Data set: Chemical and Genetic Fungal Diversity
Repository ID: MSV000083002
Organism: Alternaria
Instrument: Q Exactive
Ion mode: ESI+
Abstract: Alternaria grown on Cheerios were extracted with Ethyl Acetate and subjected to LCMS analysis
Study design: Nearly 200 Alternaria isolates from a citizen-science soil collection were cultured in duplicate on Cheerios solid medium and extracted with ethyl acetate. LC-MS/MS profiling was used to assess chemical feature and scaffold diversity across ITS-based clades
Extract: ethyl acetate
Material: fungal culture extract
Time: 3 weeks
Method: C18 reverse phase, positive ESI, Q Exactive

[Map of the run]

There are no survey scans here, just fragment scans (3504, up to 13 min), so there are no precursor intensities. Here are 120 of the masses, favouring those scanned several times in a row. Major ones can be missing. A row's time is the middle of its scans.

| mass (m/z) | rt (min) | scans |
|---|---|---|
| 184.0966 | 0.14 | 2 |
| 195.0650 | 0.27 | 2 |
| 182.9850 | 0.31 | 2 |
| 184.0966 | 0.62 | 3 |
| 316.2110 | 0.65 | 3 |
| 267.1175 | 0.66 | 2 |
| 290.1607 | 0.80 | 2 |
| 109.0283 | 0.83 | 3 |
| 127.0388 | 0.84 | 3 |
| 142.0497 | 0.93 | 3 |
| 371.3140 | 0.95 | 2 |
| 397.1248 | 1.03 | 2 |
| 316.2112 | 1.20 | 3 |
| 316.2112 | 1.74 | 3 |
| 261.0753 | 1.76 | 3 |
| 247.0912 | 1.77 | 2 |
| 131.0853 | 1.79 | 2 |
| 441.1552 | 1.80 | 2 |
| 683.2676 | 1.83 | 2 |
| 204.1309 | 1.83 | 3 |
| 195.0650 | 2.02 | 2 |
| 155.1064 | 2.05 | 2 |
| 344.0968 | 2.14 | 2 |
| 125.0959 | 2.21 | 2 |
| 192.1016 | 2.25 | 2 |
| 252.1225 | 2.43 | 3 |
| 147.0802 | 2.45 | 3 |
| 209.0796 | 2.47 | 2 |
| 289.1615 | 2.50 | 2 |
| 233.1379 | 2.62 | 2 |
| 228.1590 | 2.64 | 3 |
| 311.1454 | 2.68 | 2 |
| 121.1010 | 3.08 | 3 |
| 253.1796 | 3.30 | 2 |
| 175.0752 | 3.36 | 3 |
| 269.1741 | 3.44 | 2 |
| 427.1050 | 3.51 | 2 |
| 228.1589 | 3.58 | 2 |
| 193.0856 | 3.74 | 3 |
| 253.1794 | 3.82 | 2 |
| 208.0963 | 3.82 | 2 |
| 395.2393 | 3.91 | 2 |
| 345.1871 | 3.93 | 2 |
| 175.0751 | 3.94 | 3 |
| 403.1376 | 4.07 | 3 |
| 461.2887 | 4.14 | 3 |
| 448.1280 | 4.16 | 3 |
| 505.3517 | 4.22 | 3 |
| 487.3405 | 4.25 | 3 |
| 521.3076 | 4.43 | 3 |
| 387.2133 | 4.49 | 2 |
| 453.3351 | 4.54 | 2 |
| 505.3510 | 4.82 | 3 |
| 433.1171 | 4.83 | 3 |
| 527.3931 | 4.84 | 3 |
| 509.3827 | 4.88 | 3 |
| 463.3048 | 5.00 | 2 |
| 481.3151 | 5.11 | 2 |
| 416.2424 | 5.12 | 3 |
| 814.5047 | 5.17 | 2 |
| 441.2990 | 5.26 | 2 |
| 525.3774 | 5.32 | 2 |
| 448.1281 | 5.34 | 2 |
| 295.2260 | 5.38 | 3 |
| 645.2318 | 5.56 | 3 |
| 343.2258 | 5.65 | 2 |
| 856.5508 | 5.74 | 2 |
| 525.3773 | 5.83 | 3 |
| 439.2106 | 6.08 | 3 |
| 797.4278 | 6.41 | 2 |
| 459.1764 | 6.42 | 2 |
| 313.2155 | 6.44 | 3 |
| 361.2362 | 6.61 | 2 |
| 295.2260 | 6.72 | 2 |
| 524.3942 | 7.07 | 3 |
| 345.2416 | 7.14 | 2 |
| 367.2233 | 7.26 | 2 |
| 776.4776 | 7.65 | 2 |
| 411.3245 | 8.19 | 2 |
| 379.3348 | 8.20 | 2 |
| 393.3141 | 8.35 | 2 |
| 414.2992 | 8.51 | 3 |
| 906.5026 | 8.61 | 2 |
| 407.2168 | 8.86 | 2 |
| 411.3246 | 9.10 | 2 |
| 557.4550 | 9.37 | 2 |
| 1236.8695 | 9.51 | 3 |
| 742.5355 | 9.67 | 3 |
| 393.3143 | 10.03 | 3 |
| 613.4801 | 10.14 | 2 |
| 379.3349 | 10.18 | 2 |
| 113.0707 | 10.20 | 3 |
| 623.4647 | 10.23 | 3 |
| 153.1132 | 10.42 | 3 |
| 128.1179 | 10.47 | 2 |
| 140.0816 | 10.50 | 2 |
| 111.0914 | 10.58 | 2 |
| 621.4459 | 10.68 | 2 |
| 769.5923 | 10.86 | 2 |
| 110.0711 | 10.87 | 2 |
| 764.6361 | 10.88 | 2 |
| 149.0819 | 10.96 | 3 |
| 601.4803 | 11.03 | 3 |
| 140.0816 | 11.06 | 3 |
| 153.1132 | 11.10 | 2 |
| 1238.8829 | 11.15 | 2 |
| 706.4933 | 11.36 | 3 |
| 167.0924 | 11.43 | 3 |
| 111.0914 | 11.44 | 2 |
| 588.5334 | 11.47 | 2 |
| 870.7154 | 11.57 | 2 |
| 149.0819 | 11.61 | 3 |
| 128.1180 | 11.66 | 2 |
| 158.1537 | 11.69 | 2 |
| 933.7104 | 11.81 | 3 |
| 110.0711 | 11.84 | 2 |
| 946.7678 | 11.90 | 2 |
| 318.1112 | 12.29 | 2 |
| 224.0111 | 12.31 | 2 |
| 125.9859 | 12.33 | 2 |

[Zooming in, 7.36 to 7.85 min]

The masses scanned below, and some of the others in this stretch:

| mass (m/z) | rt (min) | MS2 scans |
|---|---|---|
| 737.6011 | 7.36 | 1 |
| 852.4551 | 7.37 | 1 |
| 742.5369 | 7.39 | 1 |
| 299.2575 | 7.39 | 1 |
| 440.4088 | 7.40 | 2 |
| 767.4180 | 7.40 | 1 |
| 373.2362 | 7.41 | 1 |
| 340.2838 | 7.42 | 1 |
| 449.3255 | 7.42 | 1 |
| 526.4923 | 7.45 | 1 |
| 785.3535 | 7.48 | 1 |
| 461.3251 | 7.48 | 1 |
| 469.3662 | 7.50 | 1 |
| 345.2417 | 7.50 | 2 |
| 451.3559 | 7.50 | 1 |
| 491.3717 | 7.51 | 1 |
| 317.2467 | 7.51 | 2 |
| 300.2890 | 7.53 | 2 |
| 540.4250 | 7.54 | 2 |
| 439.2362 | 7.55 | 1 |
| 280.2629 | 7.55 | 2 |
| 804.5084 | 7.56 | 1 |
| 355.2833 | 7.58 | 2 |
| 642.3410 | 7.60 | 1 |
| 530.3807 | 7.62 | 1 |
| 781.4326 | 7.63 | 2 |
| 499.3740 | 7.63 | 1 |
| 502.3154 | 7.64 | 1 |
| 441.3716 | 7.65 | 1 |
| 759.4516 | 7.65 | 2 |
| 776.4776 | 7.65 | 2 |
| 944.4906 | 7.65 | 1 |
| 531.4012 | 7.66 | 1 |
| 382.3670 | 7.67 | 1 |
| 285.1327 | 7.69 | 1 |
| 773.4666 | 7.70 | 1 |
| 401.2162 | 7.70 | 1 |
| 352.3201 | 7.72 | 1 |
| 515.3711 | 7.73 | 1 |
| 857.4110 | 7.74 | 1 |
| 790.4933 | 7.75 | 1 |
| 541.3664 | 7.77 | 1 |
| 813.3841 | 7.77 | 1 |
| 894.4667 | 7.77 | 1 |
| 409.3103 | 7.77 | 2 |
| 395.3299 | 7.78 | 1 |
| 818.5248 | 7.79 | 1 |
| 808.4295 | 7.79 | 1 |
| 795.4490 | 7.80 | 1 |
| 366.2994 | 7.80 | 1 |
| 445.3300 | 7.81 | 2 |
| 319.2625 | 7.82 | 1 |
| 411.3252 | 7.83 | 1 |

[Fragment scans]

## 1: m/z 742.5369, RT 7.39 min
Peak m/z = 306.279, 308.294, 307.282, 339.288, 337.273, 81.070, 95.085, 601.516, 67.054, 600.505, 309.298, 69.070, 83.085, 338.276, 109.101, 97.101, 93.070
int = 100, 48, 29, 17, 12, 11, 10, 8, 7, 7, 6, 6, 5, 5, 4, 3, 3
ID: Tentatively LNAPE 18:1/N-18:2, CCCCCC=CCC=CCCCCCCCC(=O)NCCOP(=O)(O)OCC(O)COC(=O)CCCCCCCC=CCCCCCCCC or a related isomer (C41H76NO8P, [M+H]+). Estimated probability 0.56.
Assigned peaks:
m/z 601.516 C39H69O4+
m/z 339.288 C21H39O3+
m/z 337.273 C21H37O3+
m/z 308.294 C20H38NO+
m/z 306.279 C20H36NO+
m/z 109.101 C8H13+
m/z 95.085 C7H11+
m/z 83.085 C6H11+
m/z 81.070 C6H9+
m/z 69.070 C5H9+
m/z 67.054 C5H7+

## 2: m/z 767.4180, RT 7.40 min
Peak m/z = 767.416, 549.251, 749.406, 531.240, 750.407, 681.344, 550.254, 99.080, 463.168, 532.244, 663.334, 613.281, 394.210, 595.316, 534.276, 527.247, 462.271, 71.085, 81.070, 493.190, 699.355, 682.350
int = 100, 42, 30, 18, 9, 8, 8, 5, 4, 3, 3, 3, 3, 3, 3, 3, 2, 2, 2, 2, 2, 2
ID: Neutral losses: H2O to 749.406. Small ions: 99.080 C6H11O+, 81.070 C6H9+, 71.085 C5H11+. Formula: undetermined. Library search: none.

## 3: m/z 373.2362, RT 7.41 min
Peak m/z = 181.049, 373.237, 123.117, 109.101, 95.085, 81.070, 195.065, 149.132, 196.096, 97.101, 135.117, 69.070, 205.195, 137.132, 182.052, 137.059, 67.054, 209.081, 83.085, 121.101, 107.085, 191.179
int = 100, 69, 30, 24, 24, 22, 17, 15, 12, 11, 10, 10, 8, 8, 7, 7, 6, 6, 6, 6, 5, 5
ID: Ion formula C23H33O4+; adduct and structure open. Estimated probability 0.93.
Assigned peaks:
m/z 373.237 C23H33O4+ precursor
m/z 209.081 C11H13O4+
m/z 205.195 C15H25+
m/z 195.065 C10H11O4+
m/z 191.179 C14H23+
m/z 181.049 C9H9O4+
m/z 149.132 C11H17+
m/z 137.132 C10H17+
m/z 137.059 C8H9O2+
m/z 135.117 C10H15+
m/z 123.117 C9H15+
m/z 109.101 C8H13+
m/z 107.085 C8H11+
m/z 97.101 C7H13+
m/z 95.085 C7H11+
m/z 83.085 C6H11+
m/z 81.070 C6H9+
m/z 69.070 C5H9+
m/z 67.054 C5H7+

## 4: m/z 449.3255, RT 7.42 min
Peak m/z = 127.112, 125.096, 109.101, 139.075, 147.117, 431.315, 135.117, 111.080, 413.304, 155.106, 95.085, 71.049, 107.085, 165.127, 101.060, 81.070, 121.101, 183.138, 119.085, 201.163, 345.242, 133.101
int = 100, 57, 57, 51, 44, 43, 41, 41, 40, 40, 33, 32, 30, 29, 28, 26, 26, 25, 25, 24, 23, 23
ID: Ion formula C27H45O5+; adduct and structure open. Estimated probability 0.93.
Assigned peaks:
m/z 431.315 C27H43O4+
m/z 413.304 C27H41O3+
m/z 345.242 C22H33O3+
m/z 201.163 C15H21+
m/z 183.138 C11H19O2+
m/z 165.127 C11H17O+
m/z 155.106 C9H15O2+
m/z 147.117 C11H15+
m/z 139.075 C8H11O2+
m/z 135.117 C10H15+
m/z 133.101 C10H13+
m/z 127.112 C8H15O+
m/z 125.096 C8H13O+
m/z 119.085 C9H11+
m/z 111.080 C7H11O+
m/z 109.101 C8H13+
m/z 107.085 C8H11+
m/z 101.060 C5H9O2+
m/z 95.085 C7H11+
m/z 81.070 C6H9+
m/z 71.049 C4H7O+

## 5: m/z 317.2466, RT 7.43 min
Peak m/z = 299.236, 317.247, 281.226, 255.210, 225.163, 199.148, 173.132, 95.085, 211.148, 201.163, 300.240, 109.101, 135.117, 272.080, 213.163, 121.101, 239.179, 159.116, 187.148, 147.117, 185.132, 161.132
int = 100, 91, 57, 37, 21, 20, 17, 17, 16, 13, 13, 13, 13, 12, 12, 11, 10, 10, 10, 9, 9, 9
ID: C21H33O2+; most likely C21H32O2 as [M+H]+. No structure assigned. Estimated probability 0.73.
Possible structures for C21H32O2 [M+H]+ (probability):
5beta-pregnan-3,20-dione, CC(=O)C1CCC2C3CCC4CC(=O)CCC4(C)C3CCC12C: 16%
CC12CCC(O)CC1=CCC1C2CCC2(C)C(CC=O)CCC12: 4%
none of these: 80%
Assigned peaks:
m/z 317.247 C21H33O2+ precursor
m/z 299.236 C21H31O+
m/z 281.226 C21H29+
m/z 255.210 C19H27+
m/z 239.179 C18H23+
m/z 213.163 C16H21+
m/z 201.163 C15H21+
m/z 199.148 C15H19+
m/z 187.148 C14H19+
m/z 185.132 C14H17+
m/z 173.132 C13H17+
m/z 161.132 C12H17+
m/z 159.116 C12H15+
m/z 147.117 C11H15+
m/z 135.117 C10H15+
m/z 109.101 C8H13+
m/z 95.085 C7H11+

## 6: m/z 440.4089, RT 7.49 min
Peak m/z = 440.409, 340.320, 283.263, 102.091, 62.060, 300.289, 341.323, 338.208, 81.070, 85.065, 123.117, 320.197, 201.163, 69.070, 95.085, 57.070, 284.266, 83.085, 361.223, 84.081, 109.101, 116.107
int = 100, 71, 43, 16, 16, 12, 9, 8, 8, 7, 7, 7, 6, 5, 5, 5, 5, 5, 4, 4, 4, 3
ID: C27H54NO3+; most likely C27H53NO3 as [M+H]+. No structure assigned. Estimated probability 0.94.
Possible structures for C27H53NO3 [M+H]+ (probability):
CCCCCCCCCCCCCCCC(=O)OCCN1C(C)(C)CC(O)CC1(C)C (in silico): 20%
none of these: 80%
Assigned peaks:
m/z 440.409 C27H54NO3+ precursor
m/z 340.320 C21H42NO2+
m/z 300.289 C18H38NO2+
m/z 283.263 C18H35O2+
m/z 201.163 C15H21+
m/z 123.117 C9H15+
m/z 116.107 C6H14NO+
m/z 109.101 C8H13+
m/z 102.091 C5H12NO+
m/z 95.085 C7H11+
m/z 85.065 C5H9O+
m/z 84.081 C5H10N+
m/z 83.085 C6H11+
m/z 81.070 C6H9+
m/z 69.070 C5H9+
m/z 62.060 C2H8NO+
m/z 57.070 C4H9+

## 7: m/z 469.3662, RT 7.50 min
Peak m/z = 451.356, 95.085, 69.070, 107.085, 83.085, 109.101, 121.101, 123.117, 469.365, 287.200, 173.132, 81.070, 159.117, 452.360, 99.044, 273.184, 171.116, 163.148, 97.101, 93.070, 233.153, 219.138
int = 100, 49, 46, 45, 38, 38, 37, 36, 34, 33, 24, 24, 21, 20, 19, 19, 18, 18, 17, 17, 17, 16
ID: C31H49O3+; most likely C31H48O3 as [M+H]+. No structure assigned. Estimated probability 0.87.
Assigned peaks:
m/z 469.365 C31H49O3+ precursor
m/z 451.356 C31H47O2+
m/z 287.200 C19H27O2+
m/z 273.184 C18H25O2+
m/z 233.153 C15H21O2+
m/z 219.138 C14H19O2+
m/z 173.132 C13H17+
m/z 171.116 C13H15+
m/z 163.148 C12H19+
m/z 159.117 C12H15+
m/z 123.117 C9H15+
m/z 109.101 C8H13+
m/z 107.085 C8H11+
m/z 99.044 C5H7O2+
m/z 97.101 C7H13+
m/z 95.085 C7H11+
m/z 93.070 C7H9+
m/z 83.085 C6H11+
m/z 81.070 C6H9+
m/z 69.070 C5H9+

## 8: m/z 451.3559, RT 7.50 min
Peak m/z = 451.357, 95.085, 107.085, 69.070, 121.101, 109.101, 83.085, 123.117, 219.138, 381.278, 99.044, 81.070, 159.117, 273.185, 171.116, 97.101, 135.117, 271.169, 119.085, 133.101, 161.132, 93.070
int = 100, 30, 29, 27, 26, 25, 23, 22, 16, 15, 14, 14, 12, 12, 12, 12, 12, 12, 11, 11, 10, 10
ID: Comes out with scan 7, and together they fit one molecule, C31H48O3, as [M+H]+ there and [M+H-H2O]+ here. The ion is then C31H47O2+.
Assigned peaks:
m/z 451.357 C31H47O2+ precursor
m/z 381.278 C26H37O2+
m/z 273.185 C18H25O2+
m/z 271.169 C18H23O2+
m/z 219.138 C14H19O2+
m/z 171.116 C13H15+
m/z 161.132 C12H17+
m/z 159.117 C12H15+
m/z 135.117 C10H15+
m/z 133.101 C10H13+
m/z 123.117 C9H15+
m/z 119.085 C9H11+
m/z 109.101 C8H13+
m/z 107.085 C8H11+
m/z 99.044 C5H7O2+
m/z 97.101 C7H13+
m/z 95.085 C7H11+
m/z 93.070 C7H9+
m/z 83.085 C6H11+
m/z 81.070 C6H9+
m/z 69.070 C5H9+

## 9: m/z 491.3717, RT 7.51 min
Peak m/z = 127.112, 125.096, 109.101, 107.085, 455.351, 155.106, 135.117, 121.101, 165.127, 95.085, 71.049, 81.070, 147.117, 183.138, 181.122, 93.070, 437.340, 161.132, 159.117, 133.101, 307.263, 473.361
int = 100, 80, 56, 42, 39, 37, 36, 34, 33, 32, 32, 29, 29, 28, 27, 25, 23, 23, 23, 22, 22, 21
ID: Ion formula C30H51O5+; adduct and structure open. Estimated probability 1.00.
Assigned peaks:
m/z 473.361 C30H49O4+
m/z 455.351 C30H47O3+
m/z 437.340 C30H45O2+
m/z 307.263 C20H35O2+
m/z 183.138 C11H19O2+
m/z 181.122 C11H17O2+
m/z 165.127 C11H17O+
m/z 161.132 C12H17+
m/z 159.117 C12H15+
m/z 155.106 C9H15O2+
m/z 147.117 C11H15+
m/z 135.117 C10H15+
m/z 133.101 C10H13+
m/z 127.112 C8H15O+
m/z 125.096 C8H13O+
m/z 109.101 C8H13+
m/z 107.085 C8H11+
m/z 95.085 C7H11+
m/z 93.070 C7H9+
m/z 81.070 C6H9+
m/z 71.049 C4H7O+

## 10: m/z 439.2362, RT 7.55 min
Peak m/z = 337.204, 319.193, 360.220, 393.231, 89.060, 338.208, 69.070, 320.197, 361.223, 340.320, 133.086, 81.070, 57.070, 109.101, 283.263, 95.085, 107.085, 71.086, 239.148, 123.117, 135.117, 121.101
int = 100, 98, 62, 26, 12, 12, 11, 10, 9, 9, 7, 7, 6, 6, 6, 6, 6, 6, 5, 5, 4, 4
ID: Neutral losses: CH2O2 to 393.231. Small ions: 133.086 C6H13O3+, 109.101 C8H13+, 107.085 C8H11+, 95.085 C7H11+, 89.060 C4H9O2+, 81.070 C6H9+, 71.086 C5H11+, 69.070 C5H9+, 57.070 C4H9+. Ranked ion formulas (unconfirmed): C21H35N4O4S+, score 0.22. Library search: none.

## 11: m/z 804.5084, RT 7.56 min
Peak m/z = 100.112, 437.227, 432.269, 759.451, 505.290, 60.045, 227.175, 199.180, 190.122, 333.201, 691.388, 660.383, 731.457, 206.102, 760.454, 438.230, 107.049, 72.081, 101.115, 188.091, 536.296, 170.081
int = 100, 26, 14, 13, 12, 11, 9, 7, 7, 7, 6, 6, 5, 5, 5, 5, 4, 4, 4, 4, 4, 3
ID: Neutral losses: C2H7N to 759.451. Small ions: 100.112 C6H14N+, 60.045 C2H6NO+. Formula: undetermined. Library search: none.

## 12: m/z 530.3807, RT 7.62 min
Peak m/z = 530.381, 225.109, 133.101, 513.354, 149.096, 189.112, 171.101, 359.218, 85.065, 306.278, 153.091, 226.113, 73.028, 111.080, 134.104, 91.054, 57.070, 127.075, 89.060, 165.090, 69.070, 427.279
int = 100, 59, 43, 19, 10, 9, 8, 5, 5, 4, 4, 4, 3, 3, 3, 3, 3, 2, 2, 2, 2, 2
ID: Ion C30H53NNaO5+; neutral C30H53NO5, RDBE 5; structure open.
Assigned peaks:
m/z 530.381 C30H53NNaO5+ precursor
m/z 513.354 C30H50NaO5+
m/z 359.218 C20H32NaO4+
m/z 306.278 C20H36NO+
m/z 225.109 C10H18NaO4+
m/z 189.112 C9H17O4+
m/z 171.101 C9H15O3+
m/z 153.091 C9H13O2+
m/z 149.096 C10H13O+
m/z 133.101 C10H13+
m/z 127.075 C7H11O2+
m/z 111.080 C7H11O+
m/z 91.054 C7H7+
m/z 85.065 C5H9O+
m/z 73.028 C3H5O2+
m/z 57.070 C4H9+

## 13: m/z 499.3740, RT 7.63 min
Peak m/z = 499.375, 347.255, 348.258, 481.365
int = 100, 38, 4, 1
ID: C30H52NaO4+; most likely C30H52O4 as [M+Na]+. No structure assigned. Estimated probability 0.97.
Assigned peaks:
m/z 499.375 C30H52NaO4+ precursor
m/z 347.255 C20H36NaO3+

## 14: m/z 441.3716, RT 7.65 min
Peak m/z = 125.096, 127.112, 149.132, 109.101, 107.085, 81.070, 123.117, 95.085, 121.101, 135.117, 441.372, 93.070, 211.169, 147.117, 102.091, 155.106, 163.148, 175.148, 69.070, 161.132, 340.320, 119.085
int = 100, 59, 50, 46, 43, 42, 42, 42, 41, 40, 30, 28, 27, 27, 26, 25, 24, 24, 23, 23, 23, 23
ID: Ion formula C30H49O2+; adduct and structure open. Estimated probability 1.00.
Assigned peaks:
m/z 441.372 C30H49O2+ precursor
m/z 211.169 C13H23O2+
m/z 175.148 C13H19+
m/z 163.148 C12H19+
m/z 161.132 C12H17+
m/z 155.106 C9H15O2+
m/z 149.132 C11H17+
m/z 147.117 C11H15+
m/z 135.117 C10H15+
m/z 127.112 C8H15O+
m/z 125.096 C8H13O+
m/z 123.117 C9H15+
m/z 119.085 C9H11+
m/z 109.101 C8H13+
m/z 107.085 C8H11+
m/z 95.085 C7H11+
m/z 93.070 C7H9+
m/z 81.070 C6H9+
m/z 69.070 C5H9+

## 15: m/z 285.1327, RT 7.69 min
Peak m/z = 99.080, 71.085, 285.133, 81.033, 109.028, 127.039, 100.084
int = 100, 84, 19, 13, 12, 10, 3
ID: Best ion formula, uncertain: C14H21O6+. Estimated probability 0.82.
Assigned peaks:
m/z 285.133 C14H21O6+ precursor
m/z 127.039 C6H7O3+
m/z 109.028 C6H5O2+
m/z 99.080 C6H11O+
m/z 81.033 C5H5O+
m/z 71.085 C5H11+

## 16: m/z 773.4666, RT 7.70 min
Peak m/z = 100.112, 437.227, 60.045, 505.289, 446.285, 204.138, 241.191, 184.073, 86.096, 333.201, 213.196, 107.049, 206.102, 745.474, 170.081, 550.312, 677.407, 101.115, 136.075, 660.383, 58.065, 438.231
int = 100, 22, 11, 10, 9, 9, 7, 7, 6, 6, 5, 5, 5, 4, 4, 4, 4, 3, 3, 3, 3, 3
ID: Best ion formula, uncertain: C41H65N4O10+. Estimated probability 0.59.
Possible structures for C41H64N4O10 [M+H]+ (probability):
Cymodepsipeptide, CC(C)=CCOc1ccc(CC2NC(=O)C(CC(C)C)OC(=O)C(C(C)C)OC(=O)C(CO)NC(=O)C(CC(C)C)NC(=O)C(CC(C)C)N(C)C2=O)cc1: 11%
none of these: 89%
Assigned peaks:
m/z 745.474 C40H65N4O9+
m/z 505.289 C27H41N2O7+
m/z 446.285 C21H40N3O7+
m/z 437.227 C22H33N2O7+
m/z 333.201 C15H29N2O6+
m/z 241.191 C13H25N2O2+
m/z 213.196 C12H25N2O+
m/z 206.102 C8H16NO5+
m/z 204.138 C13H18NO+
m/z 170.081 C8H12NO3+
m/z 107.049 C7H7O+
m/z 100.112 C6H14N+
m/z 86.096 C5H12N+
m/z 60.045 C2H6NO+

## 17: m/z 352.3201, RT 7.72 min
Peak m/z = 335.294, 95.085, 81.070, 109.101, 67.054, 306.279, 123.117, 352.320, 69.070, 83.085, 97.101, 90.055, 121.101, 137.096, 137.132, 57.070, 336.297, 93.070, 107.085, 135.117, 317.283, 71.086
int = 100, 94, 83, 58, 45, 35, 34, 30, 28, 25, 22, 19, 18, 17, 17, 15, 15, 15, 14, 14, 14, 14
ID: Ion formula C22H42NO2+; adduct and structure open. Estimated probability 1.00.
Assigned peaks:
m/z 352.320 C22H42NO2+ precursor
m/z 335.294 C22H39O2+
m/z 317.283 C22H37O+
m/z 306.279 C20H36NO+
m/z 137.132 C10H17+
m/z 137.096 C9H13O+
m/z 135.117 C10H15+
m/z 123.117 C9H15+
m/z 109.101 C8H13+
m/z 107.085 C8H11+
m/z 97.101 C7H13+
m/z 95.085 C7H11+
m/z 93.070 C7H9+
m/z 83.085 C6H11+
m/z 81.070 C6H9+
m/z 71.086 C5H11+
m/z 69.070 C5H9+
m/z 67.054 C5H7+
m/z 57.070 C4H9+

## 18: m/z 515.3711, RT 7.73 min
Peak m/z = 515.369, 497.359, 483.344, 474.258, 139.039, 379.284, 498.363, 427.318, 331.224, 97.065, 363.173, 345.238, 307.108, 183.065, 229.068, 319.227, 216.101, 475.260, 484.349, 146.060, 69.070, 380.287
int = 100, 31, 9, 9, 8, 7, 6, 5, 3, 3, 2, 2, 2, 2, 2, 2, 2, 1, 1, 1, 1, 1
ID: Best ion formula, uncertain: C30H52NaO5+. This scan alone may not settle the call. Estimated probability 0.65.
Assigned peaks:
m/z 515.369 C30H52NaO5+ precursor
m/z 497.359 C30H50NaO4+
m/z 483.344 C29H48NaO4+
m/z 427.318 C26H44NaO3+
m/z 379.284 C23H39O4+
m/z 331.224 C19H32NaO3+
m/z 319.227 C20H31O3+
m/z 183.065 C9H11O4+
m/z 139.039 C7H7O3+
m/z 97.065 C6H9O+
m/z 69.070 C5H9+

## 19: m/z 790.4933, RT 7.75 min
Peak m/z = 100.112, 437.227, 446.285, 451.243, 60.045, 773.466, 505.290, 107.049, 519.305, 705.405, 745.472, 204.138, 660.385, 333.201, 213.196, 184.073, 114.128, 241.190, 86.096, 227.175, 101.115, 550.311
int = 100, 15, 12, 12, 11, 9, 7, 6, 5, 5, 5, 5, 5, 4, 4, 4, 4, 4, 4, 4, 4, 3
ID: Small ions: 107.049 C7H7O+, 100.112 C6H14N+, 60.045 C2H6NO+. Formula: undetermined. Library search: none.

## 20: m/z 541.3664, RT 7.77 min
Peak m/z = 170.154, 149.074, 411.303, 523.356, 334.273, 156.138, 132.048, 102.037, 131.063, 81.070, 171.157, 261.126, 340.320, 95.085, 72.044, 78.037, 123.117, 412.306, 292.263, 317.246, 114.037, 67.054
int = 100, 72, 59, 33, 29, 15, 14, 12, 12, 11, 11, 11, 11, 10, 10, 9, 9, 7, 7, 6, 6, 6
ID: C29H53N2O5S+; most likely C29H52N2O5S as [M+H]+. No structure assigned. Estimated probability 0.93.
Possible structures for C29H52N2O5S [M+H]+ (probability):
CCCCCC=CCC=CCCCCCCCC(=O)SCCNC(=O)CCNC(=O)C(O)C(C)(C)CO (in silico): 21%
none of these: 79%
Assigned peaks:
m/z 523.356 C29H51N2O4S+
m/z 411.303 C23H43N2O2S+
m/z 340.320 C21H42NO2+
m/z 334.273 C21H36NO2+
m/z 317.246 C21H33O2+
m/z 292.263 C19H34NO+
m/z 170.154 C10H20NO+
m/z 156.138 C9H18NO+
m/z 149.074 C5H13N2OS+
m/z 132.048 C5H10NOS+
m/z 131.063 C5H11N2S+
m/z 123.117 C9H15+
m/z 114.037 C5H8NS+
m/z 102.037 C4H8NS+
m/z 95.085 C7H11+
m/z 81.070 C6H9+
m/z 78.037 C2H8NS+
m/z 72.044 C3H6NO+
m/z 67.054 C5H7+

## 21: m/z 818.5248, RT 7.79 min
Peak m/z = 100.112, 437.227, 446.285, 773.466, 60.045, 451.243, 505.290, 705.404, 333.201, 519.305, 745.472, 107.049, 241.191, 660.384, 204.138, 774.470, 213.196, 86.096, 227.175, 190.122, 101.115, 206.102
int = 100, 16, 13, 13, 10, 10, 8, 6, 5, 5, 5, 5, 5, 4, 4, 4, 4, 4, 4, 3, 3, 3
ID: Neutral losses: C2H7N to 773.466. Small ions: 100.112 C6H14N+, 60.045 C2H6NO+. Formula: undetermined. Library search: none.

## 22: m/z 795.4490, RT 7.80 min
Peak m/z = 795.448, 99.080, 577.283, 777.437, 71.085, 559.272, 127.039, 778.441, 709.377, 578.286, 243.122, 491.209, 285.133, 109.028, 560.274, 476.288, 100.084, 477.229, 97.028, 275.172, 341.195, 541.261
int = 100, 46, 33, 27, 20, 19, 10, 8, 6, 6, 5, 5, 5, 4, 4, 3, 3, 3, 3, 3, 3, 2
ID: Neutral losses: H2O to 777.437. Small ions: 127.039 C6H7O3+, 109.028 C6H5O2+, 99.080 C6H11O+, 97.028 C5H5O2+, 71.085 C5H11+. Formula: undetermined. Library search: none.

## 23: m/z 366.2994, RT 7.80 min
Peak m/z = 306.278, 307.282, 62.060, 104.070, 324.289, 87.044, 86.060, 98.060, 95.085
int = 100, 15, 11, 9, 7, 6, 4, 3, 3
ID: C22H40NO3+; most likely C22H39NO3 as [M+H]+. No structure assigned. Estimated probability 0.84.
Possible structures for C22H39NO3 [M+H]+ (probability):
CCCCCC=CCC=CCCCCCCCC(=O)NCCOC(C)=O (in silico): 22%
none of these: 78%
Assigned peaks:
m/z 324.289 C20H38NO2+
m/z 306.278 C20H36NO+
m/z 104.070 C4H10NO2+
m/z 87.044 C4H7O2+
m/z 62.060 C2H8NO+

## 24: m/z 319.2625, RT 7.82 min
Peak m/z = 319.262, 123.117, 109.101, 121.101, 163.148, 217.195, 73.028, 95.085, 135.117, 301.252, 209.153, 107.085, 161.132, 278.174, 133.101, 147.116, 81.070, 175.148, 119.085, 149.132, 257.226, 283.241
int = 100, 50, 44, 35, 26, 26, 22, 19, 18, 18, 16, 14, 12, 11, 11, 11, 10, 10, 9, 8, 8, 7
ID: Ion formula C21H35O2+; adduct and structure open. Estimated probability 1.00.
Assigned peaks:
m/z 319.262 C21H35O2+ precursor
m/z 301.252 C21H33O+
m/z 283.241 C21H31+
m/z 257.226 C19H29+
m/z 217.195 C16H25+
m/z 209.153 C13H21O2+
m/z 175.148 C13H19+
m/z 163.148 C12H19+
m/z 161.132 C12H17+
m/z 149.132 C11H17+
m/z 147.116 C11H15+
m/z 135.117 C10H15+
m/z 133.101 C10H13+
m/z 123.117 C9H15+
m/z 119.085 C9H11+
m/z 109.101 C8H13+
m/z 107.085 C8H11+
m/z 95.085 C7H11+
m/z 81.070 C6H9+
m/z 73.028 C3H5O2+

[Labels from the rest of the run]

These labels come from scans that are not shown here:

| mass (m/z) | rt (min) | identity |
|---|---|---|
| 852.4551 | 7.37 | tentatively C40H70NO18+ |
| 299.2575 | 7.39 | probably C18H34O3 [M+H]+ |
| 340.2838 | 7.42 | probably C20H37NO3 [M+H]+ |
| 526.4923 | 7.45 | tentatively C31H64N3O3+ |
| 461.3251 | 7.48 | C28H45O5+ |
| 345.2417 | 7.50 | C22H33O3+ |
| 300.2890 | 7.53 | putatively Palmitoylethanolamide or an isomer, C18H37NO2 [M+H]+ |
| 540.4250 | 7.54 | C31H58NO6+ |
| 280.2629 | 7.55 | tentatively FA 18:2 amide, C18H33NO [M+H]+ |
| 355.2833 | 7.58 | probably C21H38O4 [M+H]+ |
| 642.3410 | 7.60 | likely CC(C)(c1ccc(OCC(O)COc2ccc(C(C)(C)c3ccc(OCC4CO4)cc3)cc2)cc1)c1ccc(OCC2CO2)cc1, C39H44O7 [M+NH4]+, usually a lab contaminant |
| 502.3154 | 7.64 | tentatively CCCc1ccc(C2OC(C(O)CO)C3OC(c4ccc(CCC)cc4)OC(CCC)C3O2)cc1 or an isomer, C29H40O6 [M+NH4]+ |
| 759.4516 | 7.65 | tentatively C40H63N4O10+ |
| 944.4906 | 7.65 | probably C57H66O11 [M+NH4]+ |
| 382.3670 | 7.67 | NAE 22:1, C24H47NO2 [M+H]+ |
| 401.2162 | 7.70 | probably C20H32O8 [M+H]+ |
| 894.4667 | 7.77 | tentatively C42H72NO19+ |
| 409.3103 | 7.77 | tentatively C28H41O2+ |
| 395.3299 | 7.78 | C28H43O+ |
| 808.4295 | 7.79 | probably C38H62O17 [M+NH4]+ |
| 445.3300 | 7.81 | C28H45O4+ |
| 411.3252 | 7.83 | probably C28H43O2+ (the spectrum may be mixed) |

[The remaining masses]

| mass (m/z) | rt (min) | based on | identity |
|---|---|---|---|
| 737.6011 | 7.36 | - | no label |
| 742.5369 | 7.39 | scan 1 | tentatively LNAPE 18:1/N-18:2 or an isomer, C41H76NO8P [M+H]+ |
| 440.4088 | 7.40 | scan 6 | probably C27H53NO3 [M+H]+ |
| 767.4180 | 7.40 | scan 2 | no label |
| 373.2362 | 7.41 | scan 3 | C23H33O4+ |
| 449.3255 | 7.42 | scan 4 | C27H45O5+ |
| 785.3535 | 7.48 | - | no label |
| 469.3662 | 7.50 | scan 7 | probably C31H48O3 [M+H]+ |
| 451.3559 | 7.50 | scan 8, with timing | probably [M+H-H2O]+ of the molecule that gives 469.3662 (C31H48O3) |
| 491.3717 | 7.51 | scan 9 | C30H51O5+ |
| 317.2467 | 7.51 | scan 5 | probably C21H32O2 [M+H]+ |
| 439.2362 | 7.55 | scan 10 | no label |
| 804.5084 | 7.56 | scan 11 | no label |
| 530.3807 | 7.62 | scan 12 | C30H53NNaO5+ |
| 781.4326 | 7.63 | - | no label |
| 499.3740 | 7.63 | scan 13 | probably C30H52O4 [M+Na]+ |
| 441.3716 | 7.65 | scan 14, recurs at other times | C30H49O2+ (perhaps background, or a peak's tail) |
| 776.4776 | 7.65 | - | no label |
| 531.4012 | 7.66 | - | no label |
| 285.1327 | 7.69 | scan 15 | tentatively C14H21O6+ |
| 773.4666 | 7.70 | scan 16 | tentatively C41H65N4O10+ |
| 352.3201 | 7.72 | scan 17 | C22H42NO2+ |
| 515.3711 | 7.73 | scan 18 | tentatively C30H52NaO5+ |
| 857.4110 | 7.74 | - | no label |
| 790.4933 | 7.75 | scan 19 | no label |
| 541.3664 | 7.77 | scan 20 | probably C29H52N2O5S [M+H]+ |
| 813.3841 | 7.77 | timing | probably [M+Na]+ of the molecule that gives 808.4295 (C38H62O17) |
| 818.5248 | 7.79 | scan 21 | no label |
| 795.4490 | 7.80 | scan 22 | no label |
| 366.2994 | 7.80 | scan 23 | probably C22H39NO3 [M+H]+ |
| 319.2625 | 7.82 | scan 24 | C21H35O2+ |

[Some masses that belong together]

- At 7.50 min, 2 masses probably come from one molecule, C31H48O3: 469.3662 [M+H]+ and 451.3559 [M+H-H2O]+.
- At 7.79 min, 2 masses probably come from one molecule, C38H62O17: 808.4295 [M+NH4]+ and 813.3841 [M+Na]+.